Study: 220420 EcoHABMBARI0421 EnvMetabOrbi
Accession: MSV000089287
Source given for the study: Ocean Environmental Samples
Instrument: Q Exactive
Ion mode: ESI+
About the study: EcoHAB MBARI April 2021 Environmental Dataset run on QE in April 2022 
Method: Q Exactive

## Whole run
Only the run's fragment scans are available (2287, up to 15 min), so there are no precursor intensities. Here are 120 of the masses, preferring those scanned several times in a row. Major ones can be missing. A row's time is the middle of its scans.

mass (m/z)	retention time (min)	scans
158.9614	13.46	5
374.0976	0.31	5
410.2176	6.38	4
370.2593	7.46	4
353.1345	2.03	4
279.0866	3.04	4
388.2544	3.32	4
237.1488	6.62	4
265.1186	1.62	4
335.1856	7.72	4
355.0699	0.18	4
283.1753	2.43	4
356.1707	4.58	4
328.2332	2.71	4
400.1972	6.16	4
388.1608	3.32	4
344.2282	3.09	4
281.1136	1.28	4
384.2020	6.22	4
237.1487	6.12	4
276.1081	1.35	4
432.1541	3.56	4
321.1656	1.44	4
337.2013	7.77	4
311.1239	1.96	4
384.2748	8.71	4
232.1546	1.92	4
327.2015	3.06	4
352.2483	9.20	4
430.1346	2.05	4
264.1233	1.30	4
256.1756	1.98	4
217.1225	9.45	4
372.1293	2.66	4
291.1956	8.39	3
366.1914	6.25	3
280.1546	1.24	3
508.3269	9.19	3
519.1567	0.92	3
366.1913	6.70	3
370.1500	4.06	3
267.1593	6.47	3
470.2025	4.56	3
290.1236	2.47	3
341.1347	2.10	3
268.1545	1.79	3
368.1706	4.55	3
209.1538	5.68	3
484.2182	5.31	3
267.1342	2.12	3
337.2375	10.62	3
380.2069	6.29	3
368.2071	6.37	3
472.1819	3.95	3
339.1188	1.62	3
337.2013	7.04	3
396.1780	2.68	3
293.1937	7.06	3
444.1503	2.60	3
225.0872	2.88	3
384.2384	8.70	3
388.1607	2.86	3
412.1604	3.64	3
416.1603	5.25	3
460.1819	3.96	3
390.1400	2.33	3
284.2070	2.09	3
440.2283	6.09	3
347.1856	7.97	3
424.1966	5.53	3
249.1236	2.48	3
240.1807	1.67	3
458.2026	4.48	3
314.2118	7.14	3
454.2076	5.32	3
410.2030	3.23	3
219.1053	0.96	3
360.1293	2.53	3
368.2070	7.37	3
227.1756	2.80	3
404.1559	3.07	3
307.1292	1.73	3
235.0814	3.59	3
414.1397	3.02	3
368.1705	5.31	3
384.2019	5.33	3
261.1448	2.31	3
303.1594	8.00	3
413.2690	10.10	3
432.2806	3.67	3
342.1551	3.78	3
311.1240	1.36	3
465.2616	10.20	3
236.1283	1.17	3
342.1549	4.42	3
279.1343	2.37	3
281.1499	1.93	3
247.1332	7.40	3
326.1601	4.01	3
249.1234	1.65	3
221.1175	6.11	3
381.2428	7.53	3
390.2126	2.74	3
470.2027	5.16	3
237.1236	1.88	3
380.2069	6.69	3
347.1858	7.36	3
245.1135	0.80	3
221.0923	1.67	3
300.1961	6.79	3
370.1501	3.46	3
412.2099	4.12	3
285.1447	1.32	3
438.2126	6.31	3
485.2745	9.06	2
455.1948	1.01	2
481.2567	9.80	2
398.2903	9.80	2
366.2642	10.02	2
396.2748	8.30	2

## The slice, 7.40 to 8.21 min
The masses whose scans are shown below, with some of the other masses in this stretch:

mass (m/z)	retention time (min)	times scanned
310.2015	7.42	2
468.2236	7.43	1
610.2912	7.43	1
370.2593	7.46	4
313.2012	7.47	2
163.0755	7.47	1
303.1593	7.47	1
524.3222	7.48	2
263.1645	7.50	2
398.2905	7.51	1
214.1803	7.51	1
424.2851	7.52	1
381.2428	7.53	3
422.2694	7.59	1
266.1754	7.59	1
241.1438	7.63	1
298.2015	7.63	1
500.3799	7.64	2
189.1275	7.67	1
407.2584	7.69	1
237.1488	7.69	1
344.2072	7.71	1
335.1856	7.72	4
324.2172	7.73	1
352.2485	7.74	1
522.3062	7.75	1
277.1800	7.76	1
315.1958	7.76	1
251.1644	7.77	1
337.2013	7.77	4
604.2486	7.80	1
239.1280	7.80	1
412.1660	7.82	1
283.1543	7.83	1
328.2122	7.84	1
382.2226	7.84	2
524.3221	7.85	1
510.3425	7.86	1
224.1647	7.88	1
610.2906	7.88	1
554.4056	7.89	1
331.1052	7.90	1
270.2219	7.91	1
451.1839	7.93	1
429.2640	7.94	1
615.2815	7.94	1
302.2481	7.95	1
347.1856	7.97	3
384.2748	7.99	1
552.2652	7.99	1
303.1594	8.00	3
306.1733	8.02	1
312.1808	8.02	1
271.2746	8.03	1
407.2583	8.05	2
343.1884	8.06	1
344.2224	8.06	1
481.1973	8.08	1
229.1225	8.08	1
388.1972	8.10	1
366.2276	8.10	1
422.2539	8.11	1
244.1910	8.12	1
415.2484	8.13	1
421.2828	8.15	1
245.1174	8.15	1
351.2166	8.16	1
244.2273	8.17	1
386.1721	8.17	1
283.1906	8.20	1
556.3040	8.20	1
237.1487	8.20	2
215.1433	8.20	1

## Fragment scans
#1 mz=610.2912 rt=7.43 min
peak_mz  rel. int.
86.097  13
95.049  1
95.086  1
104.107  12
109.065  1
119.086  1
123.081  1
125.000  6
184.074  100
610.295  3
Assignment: By mass alone: 104.107 C5H14NO+, 86.097 C5H12N+.

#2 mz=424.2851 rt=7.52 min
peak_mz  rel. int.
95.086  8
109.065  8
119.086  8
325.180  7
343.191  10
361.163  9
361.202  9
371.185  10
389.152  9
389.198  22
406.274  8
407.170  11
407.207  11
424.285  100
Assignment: Tentative composition C27H38NO3+. Another ion of the same compound would help confirm this. Confidence 0.53.
Fragment ions: 95.086 = C7H11+; 109.065 = C7H9O+; 119.086 = C9H11+; 325.180 = C21H25O3+ (loss of C6H13N); 406.274 = C27H36NO2+ (loss of H2O); 424.285 = C27H38NO3+ (precursor)

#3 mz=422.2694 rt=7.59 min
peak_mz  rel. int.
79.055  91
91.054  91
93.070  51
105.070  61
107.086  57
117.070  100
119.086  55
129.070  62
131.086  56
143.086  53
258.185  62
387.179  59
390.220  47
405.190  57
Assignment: Tentative composition C27H36NO3+. Another ion of the same compound would help confirm this. Confidence 0.90.
Fragment ions: 79.055 = C6H7+; 91.054 = C7H7+; 93.070 = C7H9+; 105.070 = C8H9+; 107.086 = C8H11+; 117.070 = C9H9+; 119.086 = C9H11+; 129.070 = C10H9+; 131.086 = C10H11+; 143.086 = C11H11+; 258.185 = C17H24NO+ (loss of C10H12O2); 390.220 = C26H30O3+•

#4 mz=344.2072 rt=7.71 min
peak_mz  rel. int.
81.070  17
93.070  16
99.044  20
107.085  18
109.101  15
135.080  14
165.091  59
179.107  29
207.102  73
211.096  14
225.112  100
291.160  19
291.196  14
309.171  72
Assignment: Tentatively CC(=O)OC1C=C(CO)C(=O)C(OC(=O)CC(C)C)C1C(C)C or a related isomer (C17H26O6, [M+NH4]+). Confidence 0.52.
Structure candidates for C17H26O6 [M+NH4]+, most likely first: 0.14 CC(=O)OC1C=C(CO)C(=O)C(OC(=O)CC(C)C)C1C(C)C; 0.06 CCC(C)C(=O)OC1C=C(CO)C(=O)C(OC(C)=O)C1C(C)C; 0.80 something else
Fragment ions: 81.070 = C6H9+; 93.070 = C7H9+; 99.044 = C5H7O2+; 107.085 = C8H11+; 109.101 = C8H13+; 135.080 = C9H11O+; 165.091 = C10H13O2+ (loss of C7H17NO4); 179.107 = C11H15O2+ (loss of C6H15NO4); 211.096 = C11H15O4+ (loss of C6H15NO2); 225.112 = C12H17O4+ (loss of C5H13NO2); 291.160 = C17H23O4+ (loss of 2 H2O + NH3); 309.171 = C17H25O5+ (loss of H2O + NH3)

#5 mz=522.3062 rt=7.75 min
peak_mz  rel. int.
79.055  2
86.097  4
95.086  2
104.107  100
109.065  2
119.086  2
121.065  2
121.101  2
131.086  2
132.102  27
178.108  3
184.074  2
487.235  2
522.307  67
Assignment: Candidate ion formulas, none certain: C28H44NO8+ 0.81. By mass alone: 132.102 C6H14NO2+, 104.107 C5H14NO+. Commonly read as 104.107 (choline), though other structures fit.

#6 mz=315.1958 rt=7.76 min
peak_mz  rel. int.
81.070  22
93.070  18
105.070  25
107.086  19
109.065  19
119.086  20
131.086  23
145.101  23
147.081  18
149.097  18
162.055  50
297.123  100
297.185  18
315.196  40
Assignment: Ion formula C20H27O3+; adduct and structure open. Confidence 0.99.
Fragment ions: 81.070 = C6H9+; 93.070 = C7H9+; 105.070 = C8H9+; 107.086 = C8H11+; 109.065 = C7H9O+; 119.086 = C9H11+ (loss of C11H16O3); 131.086 = C10H11+ (loss of C10H16O3); 145.101 = C11H13+ (loss of C9H14O3); 147.081 = C10H11O+ (loss of C10H16O2); 149.097 = C10H13O+ (loss of C10H14O2); 297.185 = C20H25O2+ (loss of H2O); 315.196 = C20H27O3+ (precursor)

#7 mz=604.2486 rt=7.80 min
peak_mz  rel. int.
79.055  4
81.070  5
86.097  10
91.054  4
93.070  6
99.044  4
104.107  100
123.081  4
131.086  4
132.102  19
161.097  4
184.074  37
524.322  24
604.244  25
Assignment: By mass alone: 132.102 C6H14NO2+, 104.107 C5H14NO+, 93.070 C7H9+, 86.097 C5H12N+. Commonly read as 104.107 (choline), though other structures fit.

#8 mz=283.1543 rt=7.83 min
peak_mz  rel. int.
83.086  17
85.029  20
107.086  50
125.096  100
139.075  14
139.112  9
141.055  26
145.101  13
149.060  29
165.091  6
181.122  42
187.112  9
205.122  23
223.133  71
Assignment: Likely formula C15H22O5 ([M+H]+, ion C15H23O5+). Confidence 0.89.
Fragment ions: 83.086 = C6H11+; 85.029 = C4H5O2+ (loss of C11H18O3); 107.086 = C8H11+ (loss of C7H12O5); 125.096 = C8H13O+ (loss of C7H10O4); 139.075 = C8H11O2+ (loss of C7H12O3); 139.112 = C9H15O+ (loss of C6H8O4); 141.055 = C7H9O3+ (loss of C8H14O2); 145.101 = C11H13+ (loss of C4H10O5); 149.060 = C9H9O2+ (loss of C6H14O3); 165.091 = C10H13O2+ (loss of C5H10O3); 181.122 = C11H17O2+ (loss of C4H6O3); 187.112 = C13H15O+; 205.122 = C13H17O2+ (loss of C2H6O3); 223.133 = C13H19O3+ (loss of C2H4O2)

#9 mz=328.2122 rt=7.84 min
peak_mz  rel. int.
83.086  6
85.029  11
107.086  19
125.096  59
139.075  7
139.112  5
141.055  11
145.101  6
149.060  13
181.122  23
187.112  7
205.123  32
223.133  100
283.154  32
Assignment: Likely formula C17H26O5 ([M+NH4]+, ion C17H30NO5+). Confidence 0.86.
Fragment ions: 83.086 = C6H11+; 85.029 = C4H5O2+; 107.086 = C8H11+; 125.096 = C8H13O+; 139.075 = C8H11O2+ (loss of C9H19NO3); 139.112 = C9H15O+ (loss of C8H15NO4); 141.055 = C7H9O3+ (loss of C10H21NO2); 145.101 = C11H13+; 149.060 = C9H9O2+; 181.122 = C11H17O2+ (loss of C6H13NO3); 223.133 = C13H19O3+ (loss of C4H11NO2); 283.154 = C15H23O5+ (loss of C2H7N)

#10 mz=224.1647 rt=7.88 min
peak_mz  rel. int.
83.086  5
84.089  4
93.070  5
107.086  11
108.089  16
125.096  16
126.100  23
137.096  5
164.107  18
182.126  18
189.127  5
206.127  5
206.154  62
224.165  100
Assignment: Likely formula C13H21NO2 ([M+H]+, ion C13H22NO2+). Confidence 0.88.
Structure candidates for C13H21NO2 [M+H]+, most likely first: 0.05 CC(C)C=C1CC(C)(O)C2CCCN2C1=O; 0.05 CC12CCC(C(=CNCCO)C1=O)C2(C)C (in silico); 0.90 something else
Fragment ions: 83.086 = C6H11+ (loss of C7H11NO2); 93.070 = C7H9+ (loss of C6H13NO2); 107.086 = C8H11+ (loss of C5H11NO2); 125.096 = C8H13O+ (loss of C5H9NO); 137.096 = C9H13O+ (loss of C4H9NO); 164.107 = C10H14NO+ (loss of C3H8O); 189.127 = C13H17O+ (loss of H2O + NH3); 206.154 = C13H20NO+ (loss of H2O); 224.165 = C13H22NO2+ (precursor)

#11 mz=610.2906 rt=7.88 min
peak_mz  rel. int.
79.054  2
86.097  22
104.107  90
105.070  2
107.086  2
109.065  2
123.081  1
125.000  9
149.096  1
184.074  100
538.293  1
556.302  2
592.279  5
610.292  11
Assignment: By mass alone: 104.107 C5H14NO+, 86.097 C5H12N+. Commonly read as 104.107 (choline), though other structures fit.

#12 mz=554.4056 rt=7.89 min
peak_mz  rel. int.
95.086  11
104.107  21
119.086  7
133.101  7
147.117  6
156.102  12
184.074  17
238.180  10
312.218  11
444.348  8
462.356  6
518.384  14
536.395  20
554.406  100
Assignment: Losses from the precursor: H2O to 536.395, 2 H2O to 518.384. By mass alone: 156.102 C8H14NO2+, 147.117 C11H15+, 119.086 C9H11+, 104.107 C5H14NO+, 95.086 C7H11+. Commonly read as 104.107 (choline), though other structures fit.

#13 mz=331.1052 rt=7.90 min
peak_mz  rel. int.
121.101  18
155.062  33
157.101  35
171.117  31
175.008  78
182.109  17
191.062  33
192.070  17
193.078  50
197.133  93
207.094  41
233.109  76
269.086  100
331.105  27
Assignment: By mass alone: 157.101 C12H13+, 121.101 C9H13+.

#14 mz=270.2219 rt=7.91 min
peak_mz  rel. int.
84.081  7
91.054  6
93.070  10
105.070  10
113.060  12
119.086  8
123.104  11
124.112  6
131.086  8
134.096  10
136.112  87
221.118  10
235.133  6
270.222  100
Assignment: Likely formula C19H27N ([M+H]+, ion C19H28N+). Confidence 0.77.
Fragment ions: 84.081 = C5H10N+ (loss of C14H18); 91.054 = C7H7+ (loss of C12H21N); 93.070 = C7H9+ (loss of C12H19N); 105.070 = C8H9+ (loss of C11H19N); 119.086 = C9H11+ (loss of C10H17N); 124.112 = C8H14N+ (loss of C11H14); 131.086 = C10H11+ (loss of C9H17N); 134.096 = C9H12N+ (loss of C10H16); 136.112 = C9H14N+ (loss of C10H14); 270.222 = C19H28N+ (precursor)

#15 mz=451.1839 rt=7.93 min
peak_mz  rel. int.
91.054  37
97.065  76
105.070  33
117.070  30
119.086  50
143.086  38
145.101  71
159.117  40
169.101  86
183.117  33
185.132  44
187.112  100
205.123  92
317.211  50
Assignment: By mass alone: 169.101 C13H13+, 159.117 C12H15+, 145.101 C11H13+, 143.086 C11H11+, 119.086 C9H11+, 117.070 C9H9+, 105.070 C8H9+, 97.065 C6H9O+, 91.054 C7H7+. Commonly read as 91.054 (benzyl or tropylium), though other structures fit.

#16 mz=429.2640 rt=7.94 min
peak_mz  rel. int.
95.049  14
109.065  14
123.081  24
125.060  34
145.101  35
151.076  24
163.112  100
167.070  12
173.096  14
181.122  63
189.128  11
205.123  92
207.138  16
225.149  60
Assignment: Tentative composition C26H37O5+. Confidence 0.65.
Fragment ions: 95.049 = C6H7O+; 109.065 = C7H9O+; 123.081 = C8H11O+; 125.060 = C7H9O2+; 145.101 = C11H13+; 151.076 = C9H11O2+; 163.112 = C11H15O+; 167.070 = C9H11O3+; 173.096 = C12H13O+; 181.122 = C11H17O2+; 189.128 = C13H17O+; 205.123 = C13H17O2+; 207.138 = C13H19O2+; 225.149 = C13H21O3+

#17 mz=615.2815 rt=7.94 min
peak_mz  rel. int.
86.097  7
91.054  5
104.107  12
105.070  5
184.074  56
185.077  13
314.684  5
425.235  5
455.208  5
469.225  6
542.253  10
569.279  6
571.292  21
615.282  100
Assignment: Candidate ion formulas, none certain: C34H39N4O7+ 0.36. Losses from the precursor: CO2 to 571.292. By mass alone: 105.070 C8H9+, 104.107 C5H14NO+, 91.054 C7H7+, 86.097 C5H12N+. Commonly read as 104.107 (choline), though other structures fit.

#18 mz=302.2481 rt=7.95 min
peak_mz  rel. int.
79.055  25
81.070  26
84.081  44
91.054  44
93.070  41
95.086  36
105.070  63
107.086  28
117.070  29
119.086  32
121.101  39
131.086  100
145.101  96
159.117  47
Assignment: Ion formula C20H32NO+; adduct and structure open. Confidence 0.99.
Fragment ions: 79.055 = C6H7+; 81.070 = C6H9+; 84.081 = C5H10N+; 91.054 = C7H7+; 93.070 = C7H9+; 95.086 = C7H11+; 105.070 = C8H9+ (loss of C12H23NO); 107.086 = C8H11+ (loss of C12H21NO); 117.070 = C9H9+ (loss of C11H23NO); 119.086 = C9H11+ (loss of C11H21NO); 121.101 = C9H13+ (loss of C11H19NO); 131.086 = C10H11+ (loss of C10H21NO); 145.101 = C11H13+ (loss of C9H19NO); 159.117 = C12H15+ (loss of C8H17NO)

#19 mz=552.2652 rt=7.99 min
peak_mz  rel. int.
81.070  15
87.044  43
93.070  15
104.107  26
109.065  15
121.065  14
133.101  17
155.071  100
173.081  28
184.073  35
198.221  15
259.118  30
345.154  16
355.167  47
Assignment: By mass alone: 173.081 C8H13O4+, 155.071 C8H11O3+, 121.065 C8H9O+, 109.065 C7H9O+, 104.107 C5H14NO+, 93.070 C7H9+, 87.044 C4H7O2+, 81.070 C6H9+. Commonly read as 104.107 (choline), though other structures fit.

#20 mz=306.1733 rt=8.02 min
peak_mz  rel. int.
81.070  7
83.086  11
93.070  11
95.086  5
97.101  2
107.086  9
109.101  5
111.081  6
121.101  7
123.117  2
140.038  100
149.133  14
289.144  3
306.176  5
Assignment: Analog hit: FA 11:1 amide of taurine | [M+H]+ | delta +14.0157 | +CH2. Ion C14H28NO4S+, neutral C14H27NO4S. Reads as one more CH2 (methylated form or homolog). Treat the relationship as a lead only.
Fragment ions: 81.070 = C6H9+; 83.086 = C6H11+; 93.070 = C7H9+; 95.086 = C7H11+; 97.101 = C7H13+; 107.086 = C8H11+; 109.101 = C8H13+ (loss of C6H15NO4S); 111.081 = C7H11O+ (loss of C7H17NO3S); 121.101 = C9H13+; 123.117 = C9H15+ (loss of C5H13NO4S); 140.038 = C3H10NO3S+ (loss of C11H18O); 149.133 = C11H17+; 306.176 = C14H28NO4S+ (precursor)

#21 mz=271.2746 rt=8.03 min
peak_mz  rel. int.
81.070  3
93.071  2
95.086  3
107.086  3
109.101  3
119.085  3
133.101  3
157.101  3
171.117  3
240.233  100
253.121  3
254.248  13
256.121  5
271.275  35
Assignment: Tentatively N-[3-(methylamino)propyl]dodecanamide, CCCCCCCCCCCC(=O)NCCCNC or a related isomer (C16H34N2O, [M+H]+). Confidence 0.63.
Fragment ions: 240.233 = C15H30NO+ (loss of CH5N); 254.248 = C16H32NO+ (loss of NH3); 271.275 = C16H35N2O+ (precursor)

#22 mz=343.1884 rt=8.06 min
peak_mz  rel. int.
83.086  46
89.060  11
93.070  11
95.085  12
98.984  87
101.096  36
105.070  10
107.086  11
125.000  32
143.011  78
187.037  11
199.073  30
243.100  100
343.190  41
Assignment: Tentatively bis(2-butoxyethyl) 2-hydroxyethyl phosphate, CCCCOCCOP(=O)(OCCO)OCCOCCCC (C14H31O7P, [M+H]+). Confidence 0.60. Likely class: Organic phosphoric acids and derivatives.
Structure candidates for C14H31O7P [M+H]+, most likely first: 0.60 bis(2-butoxyethyl) 2-hydroxyethyl phosphate, CCCCOCCOP(=O)(OCCO)OCCOCCCC; 0.05 CCCCOCCOCCOP(=O)(O)OCCOCCCC (in silico); 0.35 something else
Fragment ions: 83.086 = C6H11+; 89.060 = C4H9O2+; 93.070 = C7H9+; 95.085 = C7H11+; 98.984 = H4O4P+; 101.096 = C6H13O+; 105.070 = C8H9+; 107.086 = C8H11+; 125.000 = C2H6O4P+; 143.011 = C2H8O5P+; 187.037 = C4H12O6P+ (loss of C10H20O); 199.073 = C6H16O5P+ (loss of C8H16O2); 243.100 = C8H20O6P+ (loss of C6H12O); 343.190 = C14H32O7P+ (precursor)

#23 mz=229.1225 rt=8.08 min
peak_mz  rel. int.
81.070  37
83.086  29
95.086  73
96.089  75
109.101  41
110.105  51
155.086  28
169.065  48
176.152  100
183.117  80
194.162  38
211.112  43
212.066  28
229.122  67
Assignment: Likely formula C15H16O2 ([M+H]+, ion C15H17O2+). Confidence 0.85.
Fragment ions: 81.070 = C6H9+ (loss of C9H8O2); 83.086 = C6H11+ (loss of C9H6O2); 95.086 = C7H11+ (loss of C8H6O2); 109.101 = C8H13+ (loss of C7H4O2); 155.086 = C12H11+ (loss of C3H6O2); 169.065 = C12H9O+ (loss of C3H8O); 183.117 = C14H15+ (loss of CH2O2); 211.112 = C15H15O+ (loss of H2O); 229.122 = C15H17O2+ (precursor)

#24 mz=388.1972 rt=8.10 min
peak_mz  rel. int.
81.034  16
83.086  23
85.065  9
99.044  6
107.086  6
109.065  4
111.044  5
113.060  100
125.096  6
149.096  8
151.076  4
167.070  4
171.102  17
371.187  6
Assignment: Tentative composition C18H30NO8+. Confidence 0.51.
Fragment ions: 81.034 = C5H5O+; 83.086 = C6H11+; 85.065 = C5H9O+; 99.044 = C5H7O2+; 107.086 = C8H11+; 111.044 = C6H7O2+; 113.060 = C6H9O2+; 125.096 = C8H13O+; 149.096 = C10H13O+; 167.070 = C9H11O3+; 171.102 = C9H15O3+

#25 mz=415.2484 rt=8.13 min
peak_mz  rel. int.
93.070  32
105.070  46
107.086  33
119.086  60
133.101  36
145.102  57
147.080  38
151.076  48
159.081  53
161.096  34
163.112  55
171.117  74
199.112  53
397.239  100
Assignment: Likely formula C25H34O5 ([M+H]+, ion C25H35O5+). Confidence 0.82.
Fragment ions: 93.070 = C7H9+; 105.070 = C8H9+; 107.086 = C8H11+; 119.086 = C9H11+; 145.102 = C11H13+; 147.080 = C10H11O+; 151.076 = C9H11O2+; 159.081 = C11H11O+; 161.096 = C11H13O+; 163.112 = C11H15O+; 171.117 = C13H15+; 199.112 = C14H15O+

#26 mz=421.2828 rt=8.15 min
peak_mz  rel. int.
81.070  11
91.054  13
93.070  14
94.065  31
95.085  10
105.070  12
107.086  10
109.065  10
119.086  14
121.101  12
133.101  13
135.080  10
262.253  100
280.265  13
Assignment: Likely formula C20H41N2O5P ([M+H]+, ion C20H42N2O5P+). Confidence 0.91. Likely class: Organic phosphoric acids and derivatives.
Structure candidates for C20H41N2O5P [M+H]+, most likely first: 0.16 CCCCCCCCCC=CCCC=CC(O)C(N)COP(=O)(O)OCCN (in silico); 0.84 something else
Fragment ions: 81.070 = C6H9+; 91.054 = C7H7+; 93.070 = C7H9+; 94.065 = C6H8N+; 95.085 = C7H11+; 105.070 = C8H9+; 107.086 = C8H11+; 109.065 = C7H9O+; 119.086 = C9H11+; 121.101 = C9H13+; 135.080 = C9H11O+; 262.253 = C18H32N+; 280.265 = C18H34NO+ (loss of C2H8NO4P)

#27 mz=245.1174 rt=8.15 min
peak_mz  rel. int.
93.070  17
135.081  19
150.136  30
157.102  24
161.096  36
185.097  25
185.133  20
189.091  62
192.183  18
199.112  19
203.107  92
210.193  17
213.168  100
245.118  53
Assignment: Ion formula C15H17O3+; adduct and structure open. Confidence 0.96.
Fragment ions: 93.070 = C7H9+ (loss of C8H8O3); 135.081 = C9H11O+ (loss of C6H6O2); 157.102 = C12H13+ (loss of C3H4O3); 161.096 = C11H13O+ (loss of C4H4O2); 185.097 = C13H13O+ (loss of C2H4O2); 189.091 = C12H13O2+ (loss of C3H4O); 199.112 = C14H15O+ (loss of CH2O2); 203.107 = C13H15O2+ (loss of C2H2O); 245.118 = C15H17O3+ (precursor)

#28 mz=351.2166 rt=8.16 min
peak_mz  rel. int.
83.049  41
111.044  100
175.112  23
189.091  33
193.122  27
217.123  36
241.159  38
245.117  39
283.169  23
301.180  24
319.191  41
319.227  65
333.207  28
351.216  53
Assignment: Ion formula C20H31O5+; adduct and structure open. Confidence 0.99.
Fragment ions: 83.049 = C5H7O+; 111.044 = C6H7O2+; 175.112 = C12H15O+ (loss of C8H16O4); 189.091 = C12H13O2+ (loss of C8H18O3); 193.122 = C12H17O2+ (loss of C8H14O3); 217.123 = C14H17O2+ (loss of C6H14O3); 241.159 = C17H21O+; 283.169 = C19H23O2+; 301.180 = C19H25O3+; 319.191 = C19H27O4+ (loss of CH4O); 333.207 = C20H29O4+ (loss of H2O); 351.216 = C20H31O5+ (precursor)

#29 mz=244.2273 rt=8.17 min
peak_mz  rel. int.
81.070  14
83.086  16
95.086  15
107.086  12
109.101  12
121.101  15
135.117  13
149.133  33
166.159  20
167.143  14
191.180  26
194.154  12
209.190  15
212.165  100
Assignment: Ion formula C14H30NO2+; adduct and structure open. Confidence 0.97.
Fragment ions: 81.070 = C6H9+; 83.086 = C6H11+ (loss of C8H19NO2); 95.086 = C7H11+; 107.086 = C8H11+; 109.101 = C8H13+; 121.101 = C9H13+; 149.133 = C11H17+; 166.159 = C11H20N+; 167.143 = C11H19O+; 191.180 = C14H23+ (loss of 2 H2O + NH3); 209.190 = C14H25O+ (loss of H2O + NH3)

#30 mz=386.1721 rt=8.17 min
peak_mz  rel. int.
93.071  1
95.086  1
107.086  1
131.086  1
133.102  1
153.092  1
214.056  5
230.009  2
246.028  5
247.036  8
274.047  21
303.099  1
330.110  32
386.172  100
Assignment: Tentative composition C21H28N3S2+. Confidence 0.59.
Fragment ions: 214.056 = C12H10N2S+•; 230.009 = C12H8NS2+ (loss of C9H20N2); 246.028 = C12H10N2S2+•; 247.036 = C12H11N2S2+ (loss of C9H17N); 274.047 = C13H12N3S2+ (loss of C8H16); 330.110 = C17H20N3S2+ (loss of C4H8); 386.172 = C21H28N3S2+ (precursor)

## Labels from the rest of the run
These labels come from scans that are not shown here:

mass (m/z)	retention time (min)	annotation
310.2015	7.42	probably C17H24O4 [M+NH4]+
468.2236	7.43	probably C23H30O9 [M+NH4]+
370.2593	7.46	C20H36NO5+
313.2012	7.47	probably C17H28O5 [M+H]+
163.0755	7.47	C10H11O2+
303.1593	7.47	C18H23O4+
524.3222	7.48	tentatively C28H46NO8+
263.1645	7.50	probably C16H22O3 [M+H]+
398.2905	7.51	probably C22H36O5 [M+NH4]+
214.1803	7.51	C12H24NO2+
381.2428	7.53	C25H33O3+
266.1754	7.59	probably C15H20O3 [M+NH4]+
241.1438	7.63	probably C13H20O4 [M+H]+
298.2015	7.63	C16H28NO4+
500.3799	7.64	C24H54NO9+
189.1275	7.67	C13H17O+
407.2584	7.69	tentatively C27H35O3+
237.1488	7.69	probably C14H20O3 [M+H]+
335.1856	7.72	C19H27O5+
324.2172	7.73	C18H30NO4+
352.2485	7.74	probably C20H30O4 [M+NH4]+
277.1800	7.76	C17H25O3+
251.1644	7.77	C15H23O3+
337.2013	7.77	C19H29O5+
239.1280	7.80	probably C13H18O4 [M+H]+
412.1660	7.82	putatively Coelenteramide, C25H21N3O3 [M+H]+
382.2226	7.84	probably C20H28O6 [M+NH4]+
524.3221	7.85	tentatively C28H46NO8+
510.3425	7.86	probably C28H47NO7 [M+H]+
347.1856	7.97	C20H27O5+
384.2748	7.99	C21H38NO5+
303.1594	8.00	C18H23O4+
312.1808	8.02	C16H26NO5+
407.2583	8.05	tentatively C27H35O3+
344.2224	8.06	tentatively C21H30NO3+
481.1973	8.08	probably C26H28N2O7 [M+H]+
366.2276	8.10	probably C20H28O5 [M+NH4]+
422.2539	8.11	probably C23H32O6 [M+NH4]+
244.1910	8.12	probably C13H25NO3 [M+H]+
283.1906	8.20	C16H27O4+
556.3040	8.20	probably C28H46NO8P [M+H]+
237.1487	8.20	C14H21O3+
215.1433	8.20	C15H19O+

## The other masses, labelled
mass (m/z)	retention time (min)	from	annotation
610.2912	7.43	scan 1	unknown
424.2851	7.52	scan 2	tentatively C27H38NO3+
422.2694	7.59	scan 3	tentatively C27H36NO3+
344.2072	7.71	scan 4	tentatively CC(=O)OC1C=C(CO)C(=O)C(OC(=O)CC(C)C)C1C(C)C or an isomer, C17H26O6 [M+NH4]+
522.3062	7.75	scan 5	unknown
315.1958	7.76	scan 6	C20H27O3+
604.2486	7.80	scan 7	unknown
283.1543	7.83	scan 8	probably C15H22O5 [M+H]+
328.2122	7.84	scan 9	probably C17H26O5 [M+NH4]+
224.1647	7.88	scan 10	probably C13H21NO2 [M+H]+
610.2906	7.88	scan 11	unknown
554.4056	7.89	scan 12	unknown
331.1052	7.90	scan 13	unknown
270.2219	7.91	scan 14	probably C19H27N [M+H]+
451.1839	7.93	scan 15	unknown
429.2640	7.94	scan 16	tentatively C26H37O5+
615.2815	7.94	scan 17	unknown
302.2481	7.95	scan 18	C20H32NO+
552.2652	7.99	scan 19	unknown
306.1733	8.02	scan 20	probably C14H27NO4S [M+H]+
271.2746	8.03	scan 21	tentatively N-[3-(methylamino)propyl]dodecanamide or an isomer, C16H34N2O [M+H]+, usually a lab contaminant
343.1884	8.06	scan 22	tentatively bis(2-butoxyethyl) 2-hydroxyethyl phosphate, C14H31O7P [M+H]+, usually a lab contaminant
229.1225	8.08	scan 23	probably C15H16O2 [M+H]+
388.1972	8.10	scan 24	tentatively C18H30NO8+
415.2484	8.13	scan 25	probably C25H34O5 [M+H]+
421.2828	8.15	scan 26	probably C20H41N2O5P [M+H]+
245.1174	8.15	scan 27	C15H17O3+
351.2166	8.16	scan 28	C20H31O5+
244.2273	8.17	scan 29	C14H30NO2+
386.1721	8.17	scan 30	tentatively C21H28N3S2+